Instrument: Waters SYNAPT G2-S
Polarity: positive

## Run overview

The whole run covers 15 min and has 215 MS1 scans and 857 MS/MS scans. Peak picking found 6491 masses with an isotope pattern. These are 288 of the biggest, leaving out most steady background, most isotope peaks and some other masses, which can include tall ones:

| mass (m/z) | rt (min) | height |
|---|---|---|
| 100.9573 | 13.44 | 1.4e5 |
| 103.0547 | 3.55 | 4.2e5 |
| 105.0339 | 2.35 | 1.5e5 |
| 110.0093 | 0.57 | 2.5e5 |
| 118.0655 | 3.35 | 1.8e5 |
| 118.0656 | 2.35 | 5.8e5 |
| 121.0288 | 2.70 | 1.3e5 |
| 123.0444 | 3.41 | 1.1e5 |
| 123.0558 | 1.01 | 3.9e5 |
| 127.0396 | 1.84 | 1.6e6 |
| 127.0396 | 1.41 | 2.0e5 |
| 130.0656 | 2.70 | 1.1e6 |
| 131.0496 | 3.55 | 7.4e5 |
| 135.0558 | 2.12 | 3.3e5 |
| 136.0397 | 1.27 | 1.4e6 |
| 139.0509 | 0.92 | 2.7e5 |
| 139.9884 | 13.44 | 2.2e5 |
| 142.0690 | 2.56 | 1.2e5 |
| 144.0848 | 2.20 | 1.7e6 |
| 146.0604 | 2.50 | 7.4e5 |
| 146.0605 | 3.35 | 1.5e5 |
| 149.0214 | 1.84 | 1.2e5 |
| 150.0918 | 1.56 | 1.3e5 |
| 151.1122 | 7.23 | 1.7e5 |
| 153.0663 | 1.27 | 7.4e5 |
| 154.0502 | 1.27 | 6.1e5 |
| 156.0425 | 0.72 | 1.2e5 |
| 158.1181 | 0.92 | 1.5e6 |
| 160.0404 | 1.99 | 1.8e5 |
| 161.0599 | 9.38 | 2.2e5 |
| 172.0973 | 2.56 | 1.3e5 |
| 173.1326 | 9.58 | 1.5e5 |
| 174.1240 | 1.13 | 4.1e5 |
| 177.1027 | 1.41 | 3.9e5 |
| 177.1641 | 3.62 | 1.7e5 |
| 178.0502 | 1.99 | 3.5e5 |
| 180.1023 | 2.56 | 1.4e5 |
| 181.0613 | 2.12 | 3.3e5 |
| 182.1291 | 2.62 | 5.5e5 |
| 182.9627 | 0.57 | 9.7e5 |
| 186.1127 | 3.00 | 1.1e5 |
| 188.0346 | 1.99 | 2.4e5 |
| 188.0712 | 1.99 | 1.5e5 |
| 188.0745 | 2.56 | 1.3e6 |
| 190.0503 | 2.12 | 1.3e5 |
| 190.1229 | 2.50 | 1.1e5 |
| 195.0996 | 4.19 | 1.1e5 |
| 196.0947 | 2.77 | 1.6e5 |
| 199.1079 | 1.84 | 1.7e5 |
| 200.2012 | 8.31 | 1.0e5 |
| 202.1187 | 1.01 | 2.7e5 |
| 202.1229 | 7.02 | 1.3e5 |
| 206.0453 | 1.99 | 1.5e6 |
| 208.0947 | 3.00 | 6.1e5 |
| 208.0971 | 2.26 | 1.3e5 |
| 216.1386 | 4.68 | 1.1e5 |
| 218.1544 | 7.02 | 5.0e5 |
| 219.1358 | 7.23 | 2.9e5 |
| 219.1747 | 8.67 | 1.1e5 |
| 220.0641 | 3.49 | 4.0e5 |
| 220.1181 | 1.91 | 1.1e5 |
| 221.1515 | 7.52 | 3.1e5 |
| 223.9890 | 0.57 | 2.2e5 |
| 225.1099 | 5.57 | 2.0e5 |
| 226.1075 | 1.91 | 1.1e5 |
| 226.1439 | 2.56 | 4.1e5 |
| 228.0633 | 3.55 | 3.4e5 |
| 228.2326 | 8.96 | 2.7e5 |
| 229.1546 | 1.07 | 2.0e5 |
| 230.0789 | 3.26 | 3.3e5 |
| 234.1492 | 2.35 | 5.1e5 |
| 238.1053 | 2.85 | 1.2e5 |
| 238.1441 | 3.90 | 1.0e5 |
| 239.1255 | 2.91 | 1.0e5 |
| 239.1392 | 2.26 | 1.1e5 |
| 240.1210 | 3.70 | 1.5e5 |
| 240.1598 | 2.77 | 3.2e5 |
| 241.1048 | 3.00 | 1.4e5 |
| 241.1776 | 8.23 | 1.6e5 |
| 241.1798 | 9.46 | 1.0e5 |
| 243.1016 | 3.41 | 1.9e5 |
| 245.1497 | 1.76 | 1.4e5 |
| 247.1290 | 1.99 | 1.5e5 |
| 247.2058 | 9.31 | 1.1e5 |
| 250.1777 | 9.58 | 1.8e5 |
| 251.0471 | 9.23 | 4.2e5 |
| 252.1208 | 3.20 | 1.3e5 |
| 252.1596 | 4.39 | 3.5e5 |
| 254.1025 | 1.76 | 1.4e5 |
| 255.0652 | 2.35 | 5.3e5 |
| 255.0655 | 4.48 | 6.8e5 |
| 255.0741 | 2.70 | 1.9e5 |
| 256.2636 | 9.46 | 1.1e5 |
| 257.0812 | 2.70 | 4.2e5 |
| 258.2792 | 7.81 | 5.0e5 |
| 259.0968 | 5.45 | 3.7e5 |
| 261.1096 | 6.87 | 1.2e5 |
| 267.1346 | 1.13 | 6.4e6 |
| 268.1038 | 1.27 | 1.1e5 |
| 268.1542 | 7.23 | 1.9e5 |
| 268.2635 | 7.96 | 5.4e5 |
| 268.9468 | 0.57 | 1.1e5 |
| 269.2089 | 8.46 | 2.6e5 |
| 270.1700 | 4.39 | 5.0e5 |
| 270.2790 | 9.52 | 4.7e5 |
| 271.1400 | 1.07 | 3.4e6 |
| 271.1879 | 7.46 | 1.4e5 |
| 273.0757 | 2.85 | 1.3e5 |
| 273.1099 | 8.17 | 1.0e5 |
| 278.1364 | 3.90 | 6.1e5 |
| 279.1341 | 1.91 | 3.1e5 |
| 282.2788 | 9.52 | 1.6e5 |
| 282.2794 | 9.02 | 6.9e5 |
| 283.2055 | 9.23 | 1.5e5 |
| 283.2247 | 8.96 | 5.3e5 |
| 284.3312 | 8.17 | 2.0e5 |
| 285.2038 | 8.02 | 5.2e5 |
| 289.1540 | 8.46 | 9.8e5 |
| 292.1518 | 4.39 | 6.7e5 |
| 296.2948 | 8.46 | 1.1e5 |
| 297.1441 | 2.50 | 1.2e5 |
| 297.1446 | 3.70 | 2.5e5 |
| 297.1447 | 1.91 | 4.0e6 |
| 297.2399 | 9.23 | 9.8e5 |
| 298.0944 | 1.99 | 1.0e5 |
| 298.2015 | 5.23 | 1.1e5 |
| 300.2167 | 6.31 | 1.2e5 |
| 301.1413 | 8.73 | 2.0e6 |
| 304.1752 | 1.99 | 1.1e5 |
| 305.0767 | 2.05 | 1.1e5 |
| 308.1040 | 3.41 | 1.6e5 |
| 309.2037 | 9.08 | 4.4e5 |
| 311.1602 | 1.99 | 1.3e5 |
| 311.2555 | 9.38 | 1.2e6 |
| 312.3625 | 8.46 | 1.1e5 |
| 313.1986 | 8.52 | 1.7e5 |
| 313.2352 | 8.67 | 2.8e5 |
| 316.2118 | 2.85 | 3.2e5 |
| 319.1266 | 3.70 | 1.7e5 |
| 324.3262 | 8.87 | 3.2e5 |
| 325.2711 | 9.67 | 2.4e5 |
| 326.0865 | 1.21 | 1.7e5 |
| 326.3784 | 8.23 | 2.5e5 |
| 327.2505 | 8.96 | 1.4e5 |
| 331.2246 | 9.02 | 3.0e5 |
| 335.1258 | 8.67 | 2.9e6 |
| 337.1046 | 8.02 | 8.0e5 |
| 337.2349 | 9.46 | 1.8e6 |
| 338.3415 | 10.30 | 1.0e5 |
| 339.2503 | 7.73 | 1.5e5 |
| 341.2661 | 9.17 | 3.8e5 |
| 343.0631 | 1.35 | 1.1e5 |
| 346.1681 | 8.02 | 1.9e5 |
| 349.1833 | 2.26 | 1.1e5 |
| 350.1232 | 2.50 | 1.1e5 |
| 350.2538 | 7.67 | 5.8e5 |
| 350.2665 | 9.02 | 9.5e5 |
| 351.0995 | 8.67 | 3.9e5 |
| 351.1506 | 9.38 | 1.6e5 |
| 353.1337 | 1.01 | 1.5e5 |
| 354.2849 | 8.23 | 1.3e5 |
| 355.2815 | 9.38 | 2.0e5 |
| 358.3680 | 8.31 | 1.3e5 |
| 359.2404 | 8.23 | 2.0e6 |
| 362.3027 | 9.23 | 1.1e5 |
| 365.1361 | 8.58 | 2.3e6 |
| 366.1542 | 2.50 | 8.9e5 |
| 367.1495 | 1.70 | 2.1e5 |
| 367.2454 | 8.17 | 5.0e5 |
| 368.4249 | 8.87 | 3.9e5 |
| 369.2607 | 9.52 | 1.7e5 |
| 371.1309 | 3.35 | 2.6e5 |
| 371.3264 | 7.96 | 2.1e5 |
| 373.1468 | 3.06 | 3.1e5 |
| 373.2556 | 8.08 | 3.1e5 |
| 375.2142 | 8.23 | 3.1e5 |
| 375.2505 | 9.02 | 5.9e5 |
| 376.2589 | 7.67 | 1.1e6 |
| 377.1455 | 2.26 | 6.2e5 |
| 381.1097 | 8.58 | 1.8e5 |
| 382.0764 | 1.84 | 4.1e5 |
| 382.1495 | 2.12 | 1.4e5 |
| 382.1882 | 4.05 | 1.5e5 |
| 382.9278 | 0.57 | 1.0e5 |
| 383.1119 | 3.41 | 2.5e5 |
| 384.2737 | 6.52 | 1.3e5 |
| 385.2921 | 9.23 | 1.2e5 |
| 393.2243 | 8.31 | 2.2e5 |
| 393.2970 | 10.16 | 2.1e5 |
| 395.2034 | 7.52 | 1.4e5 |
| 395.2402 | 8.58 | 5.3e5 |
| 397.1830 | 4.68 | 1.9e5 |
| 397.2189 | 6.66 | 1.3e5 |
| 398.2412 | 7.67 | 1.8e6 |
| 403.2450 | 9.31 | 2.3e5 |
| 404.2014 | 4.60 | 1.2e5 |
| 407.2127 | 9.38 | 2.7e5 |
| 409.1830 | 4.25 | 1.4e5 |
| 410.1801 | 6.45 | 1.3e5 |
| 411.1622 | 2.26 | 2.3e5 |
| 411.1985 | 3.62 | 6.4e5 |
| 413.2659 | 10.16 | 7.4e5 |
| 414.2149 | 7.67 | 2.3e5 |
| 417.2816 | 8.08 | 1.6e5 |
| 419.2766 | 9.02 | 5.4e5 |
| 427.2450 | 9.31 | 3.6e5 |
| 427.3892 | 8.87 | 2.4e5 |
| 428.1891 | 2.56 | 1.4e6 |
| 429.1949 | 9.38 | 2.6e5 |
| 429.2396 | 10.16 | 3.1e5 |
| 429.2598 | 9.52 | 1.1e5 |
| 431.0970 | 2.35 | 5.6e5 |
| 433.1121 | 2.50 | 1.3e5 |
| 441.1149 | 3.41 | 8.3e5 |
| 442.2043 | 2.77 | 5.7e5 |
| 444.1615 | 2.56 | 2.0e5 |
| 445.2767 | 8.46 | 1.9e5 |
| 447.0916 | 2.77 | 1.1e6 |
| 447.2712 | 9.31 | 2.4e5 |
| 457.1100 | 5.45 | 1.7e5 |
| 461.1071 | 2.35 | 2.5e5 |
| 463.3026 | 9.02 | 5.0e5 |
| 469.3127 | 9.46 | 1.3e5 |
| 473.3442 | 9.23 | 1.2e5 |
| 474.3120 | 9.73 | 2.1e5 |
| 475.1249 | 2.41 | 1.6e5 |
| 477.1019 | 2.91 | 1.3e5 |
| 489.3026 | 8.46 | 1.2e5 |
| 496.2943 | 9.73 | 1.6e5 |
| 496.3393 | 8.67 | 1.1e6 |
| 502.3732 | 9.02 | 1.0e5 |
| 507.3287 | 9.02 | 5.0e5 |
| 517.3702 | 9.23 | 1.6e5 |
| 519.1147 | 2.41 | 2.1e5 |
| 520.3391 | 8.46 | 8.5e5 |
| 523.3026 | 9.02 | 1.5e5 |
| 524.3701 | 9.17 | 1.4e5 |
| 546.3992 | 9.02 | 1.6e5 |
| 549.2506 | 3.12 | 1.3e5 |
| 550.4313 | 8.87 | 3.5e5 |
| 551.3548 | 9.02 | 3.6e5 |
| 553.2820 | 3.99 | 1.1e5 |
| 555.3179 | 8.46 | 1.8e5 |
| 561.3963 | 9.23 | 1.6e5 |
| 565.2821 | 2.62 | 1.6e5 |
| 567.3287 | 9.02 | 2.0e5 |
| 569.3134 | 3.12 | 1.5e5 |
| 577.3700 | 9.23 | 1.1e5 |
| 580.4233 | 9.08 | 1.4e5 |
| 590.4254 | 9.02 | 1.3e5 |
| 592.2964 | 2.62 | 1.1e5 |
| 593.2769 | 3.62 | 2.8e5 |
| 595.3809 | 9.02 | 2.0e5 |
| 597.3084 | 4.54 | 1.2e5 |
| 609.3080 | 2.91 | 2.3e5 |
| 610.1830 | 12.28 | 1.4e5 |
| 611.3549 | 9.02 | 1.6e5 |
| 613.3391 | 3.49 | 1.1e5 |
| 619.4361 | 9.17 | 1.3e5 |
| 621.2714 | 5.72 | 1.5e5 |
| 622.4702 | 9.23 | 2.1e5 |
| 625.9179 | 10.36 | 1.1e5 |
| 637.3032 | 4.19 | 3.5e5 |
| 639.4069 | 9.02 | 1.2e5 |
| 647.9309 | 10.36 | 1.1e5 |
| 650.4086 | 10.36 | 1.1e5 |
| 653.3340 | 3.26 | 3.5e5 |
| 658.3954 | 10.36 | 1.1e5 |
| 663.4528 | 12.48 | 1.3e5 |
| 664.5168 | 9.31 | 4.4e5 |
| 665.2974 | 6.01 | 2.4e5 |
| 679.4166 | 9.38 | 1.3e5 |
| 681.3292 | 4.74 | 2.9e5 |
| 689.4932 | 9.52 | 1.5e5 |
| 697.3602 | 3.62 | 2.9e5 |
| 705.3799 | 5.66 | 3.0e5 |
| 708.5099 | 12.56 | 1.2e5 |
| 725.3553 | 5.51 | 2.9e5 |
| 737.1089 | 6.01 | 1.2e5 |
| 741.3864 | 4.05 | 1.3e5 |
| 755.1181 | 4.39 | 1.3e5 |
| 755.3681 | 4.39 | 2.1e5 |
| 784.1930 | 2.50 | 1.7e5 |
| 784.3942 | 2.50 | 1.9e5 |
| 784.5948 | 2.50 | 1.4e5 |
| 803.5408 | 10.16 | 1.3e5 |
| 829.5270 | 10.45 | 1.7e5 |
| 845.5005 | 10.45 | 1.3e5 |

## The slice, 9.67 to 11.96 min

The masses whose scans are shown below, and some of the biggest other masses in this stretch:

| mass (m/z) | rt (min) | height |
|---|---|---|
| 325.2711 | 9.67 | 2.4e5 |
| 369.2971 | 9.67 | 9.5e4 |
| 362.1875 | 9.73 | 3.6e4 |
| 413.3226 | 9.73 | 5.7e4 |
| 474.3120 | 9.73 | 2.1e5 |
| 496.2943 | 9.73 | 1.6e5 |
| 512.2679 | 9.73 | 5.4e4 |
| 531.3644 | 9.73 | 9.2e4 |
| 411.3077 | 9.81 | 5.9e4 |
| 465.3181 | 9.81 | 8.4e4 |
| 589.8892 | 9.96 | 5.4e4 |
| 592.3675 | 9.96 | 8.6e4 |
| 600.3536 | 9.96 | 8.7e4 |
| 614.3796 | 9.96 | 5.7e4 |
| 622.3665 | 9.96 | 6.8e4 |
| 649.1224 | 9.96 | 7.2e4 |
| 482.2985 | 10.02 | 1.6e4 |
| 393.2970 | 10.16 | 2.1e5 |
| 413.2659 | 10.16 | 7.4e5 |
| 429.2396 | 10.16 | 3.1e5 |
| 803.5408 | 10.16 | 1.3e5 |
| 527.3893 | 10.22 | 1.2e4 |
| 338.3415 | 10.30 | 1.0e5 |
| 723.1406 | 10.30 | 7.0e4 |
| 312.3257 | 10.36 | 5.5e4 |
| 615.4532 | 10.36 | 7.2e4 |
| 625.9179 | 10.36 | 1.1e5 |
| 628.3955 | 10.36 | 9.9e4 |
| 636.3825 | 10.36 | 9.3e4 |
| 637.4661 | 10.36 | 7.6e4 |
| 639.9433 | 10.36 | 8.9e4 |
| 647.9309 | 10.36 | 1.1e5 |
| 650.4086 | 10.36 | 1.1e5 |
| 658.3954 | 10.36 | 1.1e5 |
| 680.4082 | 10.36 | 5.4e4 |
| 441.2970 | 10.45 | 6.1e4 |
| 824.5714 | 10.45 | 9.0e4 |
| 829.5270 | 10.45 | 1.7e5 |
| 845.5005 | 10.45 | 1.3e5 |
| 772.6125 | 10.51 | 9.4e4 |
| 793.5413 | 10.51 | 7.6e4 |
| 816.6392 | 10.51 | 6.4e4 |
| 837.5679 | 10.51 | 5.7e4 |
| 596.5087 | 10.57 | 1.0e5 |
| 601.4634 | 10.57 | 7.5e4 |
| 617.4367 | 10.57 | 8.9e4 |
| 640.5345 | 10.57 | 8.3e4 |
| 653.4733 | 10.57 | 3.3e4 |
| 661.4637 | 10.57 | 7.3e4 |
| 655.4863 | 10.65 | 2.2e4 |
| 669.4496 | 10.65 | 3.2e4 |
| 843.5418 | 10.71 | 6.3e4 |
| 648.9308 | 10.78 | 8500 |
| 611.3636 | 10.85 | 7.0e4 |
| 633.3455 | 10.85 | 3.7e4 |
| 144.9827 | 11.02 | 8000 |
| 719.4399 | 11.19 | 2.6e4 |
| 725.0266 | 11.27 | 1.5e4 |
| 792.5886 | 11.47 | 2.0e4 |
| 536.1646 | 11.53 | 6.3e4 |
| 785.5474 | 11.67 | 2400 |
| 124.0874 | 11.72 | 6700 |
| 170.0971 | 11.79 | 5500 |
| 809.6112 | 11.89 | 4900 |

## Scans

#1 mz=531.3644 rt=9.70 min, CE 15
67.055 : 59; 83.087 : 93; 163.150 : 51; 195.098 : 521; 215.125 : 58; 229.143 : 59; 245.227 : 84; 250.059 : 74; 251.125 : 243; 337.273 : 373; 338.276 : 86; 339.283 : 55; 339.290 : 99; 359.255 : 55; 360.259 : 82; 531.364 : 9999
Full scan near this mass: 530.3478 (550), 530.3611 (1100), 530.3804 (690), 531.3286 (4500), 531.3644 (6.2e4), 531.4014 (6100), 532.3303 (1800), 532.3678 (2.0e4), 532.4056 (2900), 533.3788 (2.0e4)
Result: Composition C30H52NaO6+; not identified further. (p = 0.99).
Fragment ions:
  67.055 C5H7+
  83.087 C6H11+
  163.150 C12H19+
  215.125 C9H20NaO4+
  251.125 C12H20NaO4+
  359.255 C21H36NaO3+
  531.364 C30H52NaO6+ (precursor)

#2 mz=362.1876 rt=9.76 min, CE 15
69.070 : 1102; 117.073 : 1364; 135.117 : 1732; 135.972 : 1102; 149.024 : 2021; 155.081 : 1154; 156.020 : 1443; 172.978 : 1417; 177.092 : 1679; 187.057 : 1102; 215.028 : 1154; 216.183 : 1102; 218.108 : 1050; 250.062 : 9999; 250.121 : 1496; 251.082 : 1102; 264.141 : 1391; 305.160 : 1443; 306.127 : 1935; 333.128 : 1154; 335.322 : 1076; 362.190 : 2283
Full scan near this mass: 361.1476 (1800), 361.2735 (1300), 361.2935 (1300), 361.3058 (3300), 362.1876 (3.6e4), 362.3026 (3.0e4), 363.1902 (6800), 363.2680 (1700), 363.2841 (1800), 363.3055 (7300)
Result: Precursor loses C4H8 to 306.127. Fragments with one fitting formula: 69.070 C5H9+. No confident formula. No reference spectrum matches.

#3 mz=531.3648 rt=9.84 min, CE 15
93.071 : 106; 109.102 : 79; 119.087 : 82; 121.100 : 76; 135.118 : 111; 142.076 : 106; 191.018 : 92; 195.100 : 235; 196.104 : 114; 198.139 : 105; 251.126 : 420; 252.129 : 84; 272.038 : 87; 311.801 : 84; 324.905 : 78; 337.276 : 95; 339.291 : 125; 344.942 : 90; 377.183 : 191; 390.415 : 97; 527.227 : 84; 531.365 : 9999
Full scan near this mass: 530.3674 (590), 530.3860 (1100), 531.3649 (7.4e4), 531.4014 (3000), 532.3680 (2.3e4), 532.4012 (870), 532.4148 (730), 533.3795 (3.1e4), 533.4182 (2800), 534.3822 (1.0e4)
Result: Tentative composition C30H52NaO6+.
Fragment ions:
  93.071 C7H9+
  109.102 C8H13+
  119.087 C9H11+
  135.118 C10H15+
  195.100 C9H16NaO3+
  251.126 C12H20NaO4+
  337.276 C21H37O3+
  531.365 C30H52NaO6+ (precursor)

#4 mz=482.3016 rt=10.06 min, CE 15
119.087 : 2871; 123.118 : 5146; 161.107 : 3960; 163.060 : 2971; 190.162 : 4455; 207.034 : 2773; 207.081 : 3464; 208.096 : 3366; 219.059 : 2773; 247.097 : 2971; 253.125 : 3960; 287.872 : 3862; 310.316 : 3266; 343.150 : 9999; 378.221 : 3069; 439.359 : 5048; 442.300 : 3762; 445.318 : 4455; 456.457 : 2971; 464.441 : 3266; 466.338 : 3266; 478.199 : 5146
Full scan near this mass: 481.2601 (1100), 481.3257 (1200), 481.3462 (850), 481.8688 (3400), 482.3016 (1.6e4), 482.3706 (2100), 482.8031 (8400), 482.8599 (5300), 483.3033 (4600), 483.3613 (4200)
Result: Fragments with one fitting formula: 123.118 C9H15+, 119.087 C9H11+. No confident formula. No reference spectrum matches. The spectrum may be mixed.

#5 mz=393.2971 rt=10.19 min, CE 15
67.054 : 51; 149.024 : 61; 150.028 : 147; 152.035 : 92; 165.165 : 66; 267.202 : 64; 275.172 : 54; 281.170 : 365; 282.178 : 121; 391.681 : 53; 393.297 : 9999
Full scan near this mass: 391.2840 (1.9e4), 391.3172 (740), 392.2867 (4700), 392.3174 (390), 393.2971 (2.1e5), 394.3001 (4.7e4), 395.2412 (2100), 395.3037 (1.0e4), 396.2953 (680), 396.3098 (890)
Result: Tentative composition C22H42NaO4+.

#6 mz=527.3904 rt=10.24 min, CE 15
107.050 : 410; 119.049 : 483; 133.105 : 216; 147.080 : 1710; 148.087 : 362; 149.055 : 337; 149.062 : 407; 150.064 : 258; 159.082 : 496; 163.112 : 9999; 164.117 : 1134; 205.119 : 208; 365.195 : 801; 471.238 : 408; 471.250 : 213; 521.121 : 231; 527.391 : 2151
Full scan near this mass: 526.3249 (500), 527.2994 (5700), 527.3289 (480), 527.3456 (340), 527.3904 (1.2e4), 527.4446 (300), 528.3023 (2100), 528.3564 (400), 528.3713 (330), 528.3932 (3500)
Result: Ranked ion formulas (unconfirmed): C28H56NaO7+, score 0.09. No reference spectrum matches.

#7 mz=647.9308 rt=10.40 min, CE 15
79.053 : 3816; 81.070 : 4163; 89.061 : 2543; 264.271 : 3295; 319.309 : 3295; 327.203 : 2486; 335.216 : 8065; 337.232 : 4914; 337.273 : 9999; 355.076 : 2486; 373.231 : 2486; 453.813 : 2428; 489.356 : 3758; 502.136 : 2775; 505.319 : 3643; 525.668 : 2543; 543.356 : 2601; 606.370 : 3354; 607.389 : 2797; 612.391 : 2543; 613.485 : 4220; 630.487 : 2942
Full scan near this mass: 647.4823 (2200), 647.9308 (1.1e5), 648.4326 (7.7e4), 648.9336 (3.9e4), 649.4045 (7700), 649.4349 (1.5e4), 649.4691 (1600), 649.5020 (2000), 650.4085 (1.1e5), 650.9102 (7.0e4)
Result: Fragments with one fitting formula: 89.061 C4H9O2+, 81.070 C6H9+. Commonly read as 89.061 (polyethylene glycol unit), though other structures fit. No confident formula. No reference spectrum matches.

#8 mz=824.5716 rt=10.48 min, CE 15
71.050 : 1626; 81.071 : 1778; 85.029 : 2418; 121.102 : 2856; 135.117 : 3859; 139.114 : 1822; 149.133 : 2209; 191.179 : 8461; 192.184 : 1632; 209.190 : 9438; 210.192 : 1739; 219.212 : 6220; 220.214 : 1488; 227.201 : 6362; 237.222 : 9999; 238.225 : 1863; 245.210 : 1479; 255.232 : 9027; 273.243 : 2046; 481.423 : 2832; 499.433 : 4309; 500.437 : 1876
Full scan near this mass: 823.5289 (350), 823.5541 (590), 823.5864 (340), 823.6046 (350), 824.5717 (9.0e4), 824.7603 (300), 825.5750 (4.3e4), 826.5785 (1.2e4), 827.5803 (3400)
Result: Fragments with one fitting formula: 139.114 C9H15O+, 121.102 C9H13+, 85.029 C4H5O2+, 81.071 C6H9+. No confident formula. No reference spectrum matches.

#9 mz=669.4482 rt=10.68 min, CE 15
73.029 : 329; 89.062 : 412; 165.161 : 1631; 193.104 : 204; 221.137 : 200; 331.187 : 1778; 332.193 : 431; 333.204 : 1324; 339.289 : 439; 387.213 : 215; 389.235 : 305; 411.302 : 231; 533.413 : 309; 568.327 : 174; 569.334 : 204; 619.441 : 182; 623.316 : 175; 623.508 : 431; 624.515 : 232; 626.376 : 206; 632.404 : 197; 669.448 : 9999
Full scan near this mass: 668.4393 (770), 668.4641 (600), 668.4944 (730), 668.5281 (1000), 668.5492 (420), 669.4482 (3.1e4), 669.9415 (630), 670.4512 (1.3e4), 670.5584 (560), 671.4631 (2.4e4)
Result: Fragments with one fitting formula: 89.062 C4H9O2+, 73.029 C3H5O2+. Commonly read as 89.062 (polyethylene glycol unit), though other structures fit. No confident formula. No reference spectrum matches.

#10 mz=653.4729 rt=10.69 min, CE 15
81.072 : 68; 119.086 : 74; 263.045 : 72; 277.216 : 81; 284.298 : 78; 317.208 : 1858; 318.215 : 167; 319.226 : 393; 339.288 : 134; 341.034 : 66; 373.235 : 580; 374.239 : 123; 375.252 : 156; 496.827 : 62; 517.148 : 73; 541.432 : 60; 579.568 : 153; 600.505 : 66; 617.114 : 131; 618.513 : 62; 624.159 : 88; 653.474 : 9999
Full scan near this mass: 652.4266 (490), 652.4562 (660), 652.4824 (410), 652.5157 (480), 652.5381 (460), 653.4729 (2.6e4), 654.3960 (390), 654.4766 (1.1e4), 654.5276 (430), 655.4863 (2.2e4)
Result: Tentative composition C39H66NaO6+.
Fragment ions:
  119.086 C9H11+
  317.208 C18H30NaO3+
  373.235 C21H34NaO4+
  653.474 C39H66NaO6+ (precursor)

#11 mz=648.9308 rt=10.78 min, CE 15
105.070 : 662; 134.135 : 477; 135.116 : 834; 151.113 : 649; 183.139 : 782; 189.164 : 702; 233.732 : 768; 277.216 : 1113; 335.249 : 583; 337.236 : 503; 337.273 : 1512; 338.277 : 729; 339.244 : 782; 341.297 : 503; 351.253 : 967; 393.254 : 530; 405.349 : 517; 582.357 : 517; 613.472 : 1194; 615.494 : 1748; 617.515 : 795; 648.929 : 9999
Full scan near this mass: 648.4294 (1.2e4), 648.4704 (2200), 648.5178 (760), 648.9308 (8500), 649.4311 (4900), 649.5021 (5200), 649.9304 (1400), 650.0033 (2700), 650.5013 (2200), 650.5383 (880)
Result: Fragments with one fitting formula: 105.070 C8H9+. No confident formula. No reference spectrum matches. The spectrum may be mixed.

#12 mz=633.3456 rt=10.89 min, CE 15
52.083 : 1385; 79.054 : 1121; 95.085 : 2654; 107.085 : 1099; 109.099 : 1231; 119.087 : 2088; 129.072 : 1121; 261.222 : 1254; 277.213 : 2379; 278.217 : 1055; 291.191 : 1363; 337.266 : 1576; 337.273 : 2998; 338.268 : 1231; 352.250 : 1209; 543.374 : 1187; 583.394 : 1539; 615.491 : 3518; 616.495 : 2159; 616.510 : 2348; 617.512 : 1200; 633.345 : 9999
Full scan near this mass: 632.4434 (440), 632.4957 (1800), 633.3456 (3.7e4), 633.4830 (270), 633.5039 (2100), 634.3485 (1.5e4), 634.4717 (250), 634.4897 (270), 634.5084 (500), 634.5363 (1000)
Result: Fragments with one fitting formula: 129.072 C10H9+, 119.087 C9H11+. No confident formula. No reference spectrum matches.

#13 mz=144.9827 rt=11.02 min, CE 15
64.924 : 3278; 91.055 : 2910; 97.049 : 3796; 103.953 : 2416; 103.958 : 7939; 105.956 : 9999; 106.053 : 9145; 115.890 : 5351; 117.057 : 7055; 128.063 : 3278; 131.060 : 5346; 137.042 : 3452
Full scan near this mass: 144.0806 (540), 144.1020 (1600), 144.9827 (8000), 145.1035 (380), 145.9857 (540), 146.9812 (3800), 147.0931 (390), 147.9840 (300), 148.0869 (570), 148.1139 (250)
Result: Tentative composition C5H2N2NaS+. A better scan would help confirm this. Some main peaks are unassigned, so the spectrum may be mixed.

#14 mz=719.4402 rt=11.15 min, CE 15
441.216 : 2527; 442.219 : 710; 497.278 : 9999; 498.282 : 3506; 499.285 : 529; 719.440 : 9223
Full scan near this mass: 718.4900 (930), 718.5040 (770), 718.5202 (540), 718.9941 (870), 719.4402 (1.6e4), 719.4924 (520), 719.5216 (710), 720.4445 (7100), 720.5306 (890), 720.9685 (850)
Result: No confident formula. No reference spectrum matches.

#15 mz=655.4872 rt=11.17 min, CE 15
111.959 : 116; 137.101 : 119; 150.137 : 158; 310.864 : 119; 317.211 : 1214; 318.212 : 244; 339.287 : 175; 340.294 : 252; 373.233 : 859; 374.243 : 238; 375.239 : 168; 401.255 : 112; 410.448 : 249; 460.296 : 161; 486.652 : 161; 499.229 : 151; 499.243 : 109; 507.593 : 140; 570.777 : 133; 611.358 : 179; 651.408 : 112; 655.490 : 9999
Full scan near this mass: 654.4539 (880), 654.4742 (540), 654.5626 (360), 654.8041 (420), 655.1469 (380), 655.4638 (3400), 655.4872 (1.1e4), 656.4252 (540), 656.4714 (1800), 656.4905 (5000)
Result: Ranked ion formulas (unconfirmed): C34H68N2NaO8+, score 0.18. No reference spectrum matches.

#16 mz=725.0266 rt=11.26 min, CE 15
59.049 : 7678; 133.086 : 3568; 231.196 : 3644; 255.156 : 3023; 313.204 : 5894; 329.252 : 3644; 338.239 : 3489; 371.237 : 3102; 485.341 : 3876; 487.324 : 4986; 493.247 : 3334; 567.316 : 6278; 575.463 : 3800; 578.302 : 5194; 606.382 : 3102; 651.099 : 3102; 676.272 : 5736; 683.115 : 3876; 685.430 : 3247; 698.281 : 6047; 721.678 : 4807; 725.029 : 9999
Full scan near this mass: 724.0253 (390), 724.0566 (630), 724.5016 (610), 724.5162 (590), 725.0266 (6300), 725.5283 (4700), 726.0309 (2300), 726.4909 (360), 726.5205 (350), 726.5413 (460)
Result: Reads as multiply charged ion. This ion alone may not settle the call. (p = 0.90) The spectrum may be mixed.

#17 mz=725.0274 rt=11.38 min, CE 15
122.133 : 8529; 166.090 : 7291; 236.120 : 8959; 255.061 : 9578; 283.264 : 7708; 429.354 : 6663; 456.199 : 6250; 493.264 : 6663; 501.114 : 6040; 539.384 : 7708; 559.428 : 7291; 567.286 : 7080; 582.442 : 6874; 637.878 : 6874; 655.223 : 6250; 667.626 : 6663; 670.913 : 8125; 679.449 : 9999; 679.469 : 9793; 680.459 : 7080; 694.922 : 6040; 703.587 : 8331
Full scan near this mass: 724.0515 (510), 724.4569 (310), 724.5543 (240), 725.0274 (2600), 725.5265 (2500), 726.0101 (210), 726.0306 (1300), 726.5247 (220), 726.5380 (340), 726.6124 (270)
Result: Reads as multiply charged ion. This ion alone may not settle the call. (p = 0.90) The spectrum may be mixed.

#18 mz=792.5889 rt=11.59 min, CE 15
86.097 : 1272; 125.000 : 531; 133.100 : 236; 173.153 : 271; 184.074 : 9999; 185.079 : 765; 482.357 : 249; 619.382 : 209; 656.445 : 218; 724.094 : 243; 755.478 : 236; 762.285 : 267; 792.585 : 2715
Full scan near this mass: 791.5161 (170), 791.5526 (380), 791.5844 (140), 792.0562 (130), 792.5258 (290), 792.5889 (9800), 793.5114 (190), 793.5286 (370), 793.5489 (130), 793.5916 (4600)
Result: ether phosphatidylcholine; PC O-38:6; C46H82NO7P; [M+H]+. Only the total of carbons and double bonds is known.
Fragment ions:
  86.097 C5H12N+
  125.000 C2H6O4P+
  184.074 C5H15NO4P+
  792.585 C46H83NO7P+ (precursor)

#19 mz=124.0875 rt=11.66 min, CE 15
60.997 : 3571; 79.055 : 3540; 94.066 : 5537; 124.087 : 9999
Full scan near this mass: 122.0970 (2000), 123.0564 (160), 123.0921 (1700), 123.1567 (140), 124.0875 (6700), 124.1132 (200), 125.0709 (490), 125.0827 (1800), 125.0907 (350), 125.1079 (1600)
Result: Tentative composition C6H10N3+.

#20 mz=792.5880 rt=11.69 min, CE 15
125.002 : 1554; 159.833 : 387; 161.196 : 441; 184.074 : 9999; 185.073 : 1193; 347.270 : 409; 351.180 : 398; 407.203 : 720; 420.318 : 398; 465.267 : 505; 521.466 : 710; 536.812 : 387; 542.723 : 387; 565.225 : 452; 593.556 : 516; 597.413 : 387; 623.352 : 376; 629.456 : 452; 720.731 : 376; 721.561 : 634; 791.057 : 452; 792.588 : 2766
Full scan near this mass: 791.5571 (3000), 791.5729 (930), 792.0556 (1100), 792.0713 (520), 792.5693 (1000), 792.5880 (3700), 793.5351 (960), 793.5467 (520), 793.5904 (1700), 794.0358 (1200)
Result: C46H83NO7P+; most likely C46H82NO7P as [M+H]+. No structure assigned. (p = 0.84) Class: Glycerophospholipids. The spectrum may be mixed.
Fragment ions:
  184.074 C5H15NO4P+
  347.270 C19H40O3P+
  593.556 C38H73O4+
  629.456 C35H66O7P+
  721.561 C43H78O6P+
  792.588 C46H83NO7P+ (precursor)

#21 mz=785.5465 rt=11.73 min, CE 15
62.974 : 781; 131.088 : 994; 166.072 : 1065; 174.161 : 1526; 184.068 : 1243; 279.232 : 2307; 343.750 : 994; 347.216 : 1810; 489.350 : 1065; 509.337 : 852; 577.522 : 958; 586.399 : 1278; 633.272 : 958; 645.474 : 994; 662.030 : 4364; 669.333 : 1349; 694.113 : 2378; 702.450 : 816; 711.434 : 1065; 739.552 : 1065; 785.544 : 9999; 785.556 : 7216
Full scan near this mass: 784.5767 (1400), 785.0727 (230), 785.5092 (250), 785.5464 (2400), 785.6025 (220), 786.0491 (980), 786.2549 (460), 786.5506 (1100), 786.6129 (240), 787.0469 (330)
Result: Fragments with one fitting formula: 174.161 C8H20N3O+. No confident formula. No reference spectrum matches. The spectrum may be mixed.

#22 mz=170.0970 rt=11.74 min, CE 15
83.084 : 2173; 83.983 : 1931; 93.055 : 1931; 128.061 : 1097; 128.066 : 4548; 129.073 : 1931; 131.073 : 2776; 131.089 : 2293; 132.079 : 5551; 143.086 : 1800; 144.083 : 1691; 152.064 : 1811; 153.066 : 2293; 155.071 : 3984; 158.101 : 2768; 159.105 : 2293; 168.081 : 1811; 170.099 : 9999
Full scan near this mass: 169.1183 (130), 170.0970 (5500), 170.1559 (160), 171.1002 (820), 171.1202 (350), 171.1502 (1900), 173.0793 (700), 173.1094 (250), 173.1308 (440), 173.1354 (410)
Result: Tentative composition C12H12N+. Some main peaks are unassigned, so the spectrum may be mixed.

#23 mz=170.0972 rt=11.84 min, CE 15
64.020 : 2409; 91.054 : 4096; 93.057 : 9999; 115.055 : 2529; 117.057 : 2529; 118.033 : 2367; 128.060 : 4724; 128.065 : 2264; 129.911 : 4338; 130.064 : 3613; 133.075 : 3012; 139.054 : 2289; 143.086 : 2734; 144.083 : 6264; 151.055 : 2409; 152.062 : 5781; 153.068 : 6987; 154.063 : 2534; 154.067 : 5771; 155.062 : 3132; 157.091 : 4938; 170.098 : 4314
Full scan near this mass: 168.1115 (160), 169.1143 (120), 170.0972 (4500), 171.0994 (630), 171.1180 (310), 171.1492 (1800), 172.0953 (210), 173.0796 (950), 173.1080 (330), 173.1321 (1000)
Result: Tentative composition C12H12N+.

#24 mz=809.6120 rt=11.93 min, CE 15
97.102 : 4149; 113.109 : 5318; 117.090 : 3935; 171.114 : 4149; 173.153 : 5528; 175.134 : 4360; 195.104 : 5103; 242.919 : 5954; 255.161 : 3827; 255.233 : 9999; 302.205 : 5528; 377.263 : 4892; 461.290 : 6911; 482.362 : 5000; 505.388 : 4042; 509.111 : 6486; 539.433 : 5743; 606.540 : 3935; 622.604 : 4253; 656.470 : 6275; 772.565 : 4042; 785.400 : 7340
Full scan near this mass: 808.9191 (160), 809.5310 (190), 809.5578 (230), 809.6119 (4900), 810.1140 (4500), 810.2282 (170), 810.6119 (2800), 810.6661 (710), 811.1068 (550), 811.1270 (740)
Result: Tentative composition C46H86N2O7P+. This ion alone may not settle the call. (p = 0.56) The spectrum may be mixed.
Fragment ions:
  97.102 C7H13+
  113.109 C6H13N2+
  171.114 C8H15N2O2+
  175.134 C9H19O3+
  255.233 C16H31O2+
  482.362 C24H53NO6P+
  656.470 C36H67NO7P+

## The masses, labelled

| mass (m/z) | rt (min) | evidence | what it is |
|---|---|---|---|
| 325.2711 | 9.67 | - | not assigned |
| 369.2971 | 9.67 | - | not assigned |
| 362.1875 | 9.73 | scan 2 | not assigned |
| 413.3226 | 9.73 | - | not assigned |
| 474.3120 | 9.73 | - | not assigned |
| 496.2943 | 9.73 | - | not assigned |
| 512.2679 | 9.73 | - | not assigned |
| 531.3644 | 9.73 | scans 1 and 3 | C30H52NaO6+ |
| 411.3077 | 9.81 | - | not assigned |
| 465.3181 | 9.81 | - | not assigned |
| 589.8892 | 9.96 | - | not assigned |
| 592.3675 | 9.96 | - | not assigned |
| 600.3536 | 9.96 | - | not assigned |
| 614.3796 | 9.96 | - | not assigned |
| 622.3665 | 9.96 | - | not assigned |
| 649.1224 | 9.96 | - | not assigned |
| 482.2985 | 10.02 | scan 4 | not assigned |
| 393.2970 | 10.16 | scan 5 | tentatively C22H42NaO4+ |
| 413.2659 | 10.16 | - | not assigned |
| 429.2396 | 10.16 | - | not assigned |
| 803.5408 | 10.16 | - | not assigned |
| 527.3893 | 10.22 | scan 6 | not assigned |
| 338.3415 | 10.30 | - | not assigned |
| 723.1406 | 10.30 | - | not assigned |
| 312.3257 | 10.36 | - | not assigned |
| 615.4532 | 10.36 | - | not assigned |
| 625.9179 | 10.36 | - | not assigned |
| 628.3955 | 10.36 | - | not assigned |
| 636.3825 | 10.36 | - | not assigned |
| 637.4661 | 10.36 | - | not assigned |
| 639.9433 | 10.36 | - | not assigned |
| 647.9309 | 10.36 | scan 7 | not assigned |
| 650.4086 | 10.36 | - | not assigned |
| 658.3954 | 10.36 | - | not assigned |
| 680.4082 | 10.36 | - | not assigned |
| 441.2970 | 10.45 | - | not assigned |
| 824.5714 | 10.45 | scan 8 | not assigned |
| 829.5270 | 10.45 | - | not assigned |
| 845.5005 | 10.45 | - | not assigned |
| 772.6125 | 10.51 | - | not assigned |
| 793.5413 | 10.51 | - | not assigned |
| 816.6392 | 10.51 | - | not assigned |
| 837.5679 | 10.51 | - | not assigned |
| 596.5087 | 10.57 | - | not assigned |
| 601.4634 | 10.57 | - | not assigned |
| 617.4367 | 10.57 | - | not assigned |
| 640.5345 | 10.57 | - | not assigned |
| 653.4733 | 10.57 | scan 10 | tentatively C39H66NaO6+ |
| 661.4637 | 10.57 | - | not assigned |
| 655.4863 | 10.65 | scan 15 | not assigned |
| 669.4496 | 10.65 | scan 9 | not assigned |
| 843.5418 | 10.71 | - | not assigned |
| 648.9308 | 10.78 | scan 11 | not assigned |
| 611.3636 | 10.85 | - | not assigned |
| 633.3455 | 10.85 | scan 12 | not assigned |
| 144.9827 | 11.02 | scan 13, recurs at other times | tentatively C5H2N2NaS+ (the spectrum may be mixed) (perhaps background, or a peak's tail) |
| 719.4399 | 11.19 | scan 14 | not assigned |
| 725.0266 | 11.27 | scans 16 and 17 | probably a multiply charged ion |
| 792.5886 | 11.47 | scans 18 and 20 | PC O-38:6, C46H82NO7P [M+H]+ |
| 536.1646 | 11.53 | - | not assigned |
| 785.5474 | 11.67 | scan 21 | not assigned |
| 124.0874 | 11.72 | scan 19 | tentatively C6H10N3+ |
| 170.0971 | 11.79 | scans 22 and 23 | tentatively C12H12N+ (the spectrum may be mixed) |
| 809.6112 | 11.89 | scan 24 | tentatively C46H86N2O7P+ (the spectrum may be mixed) |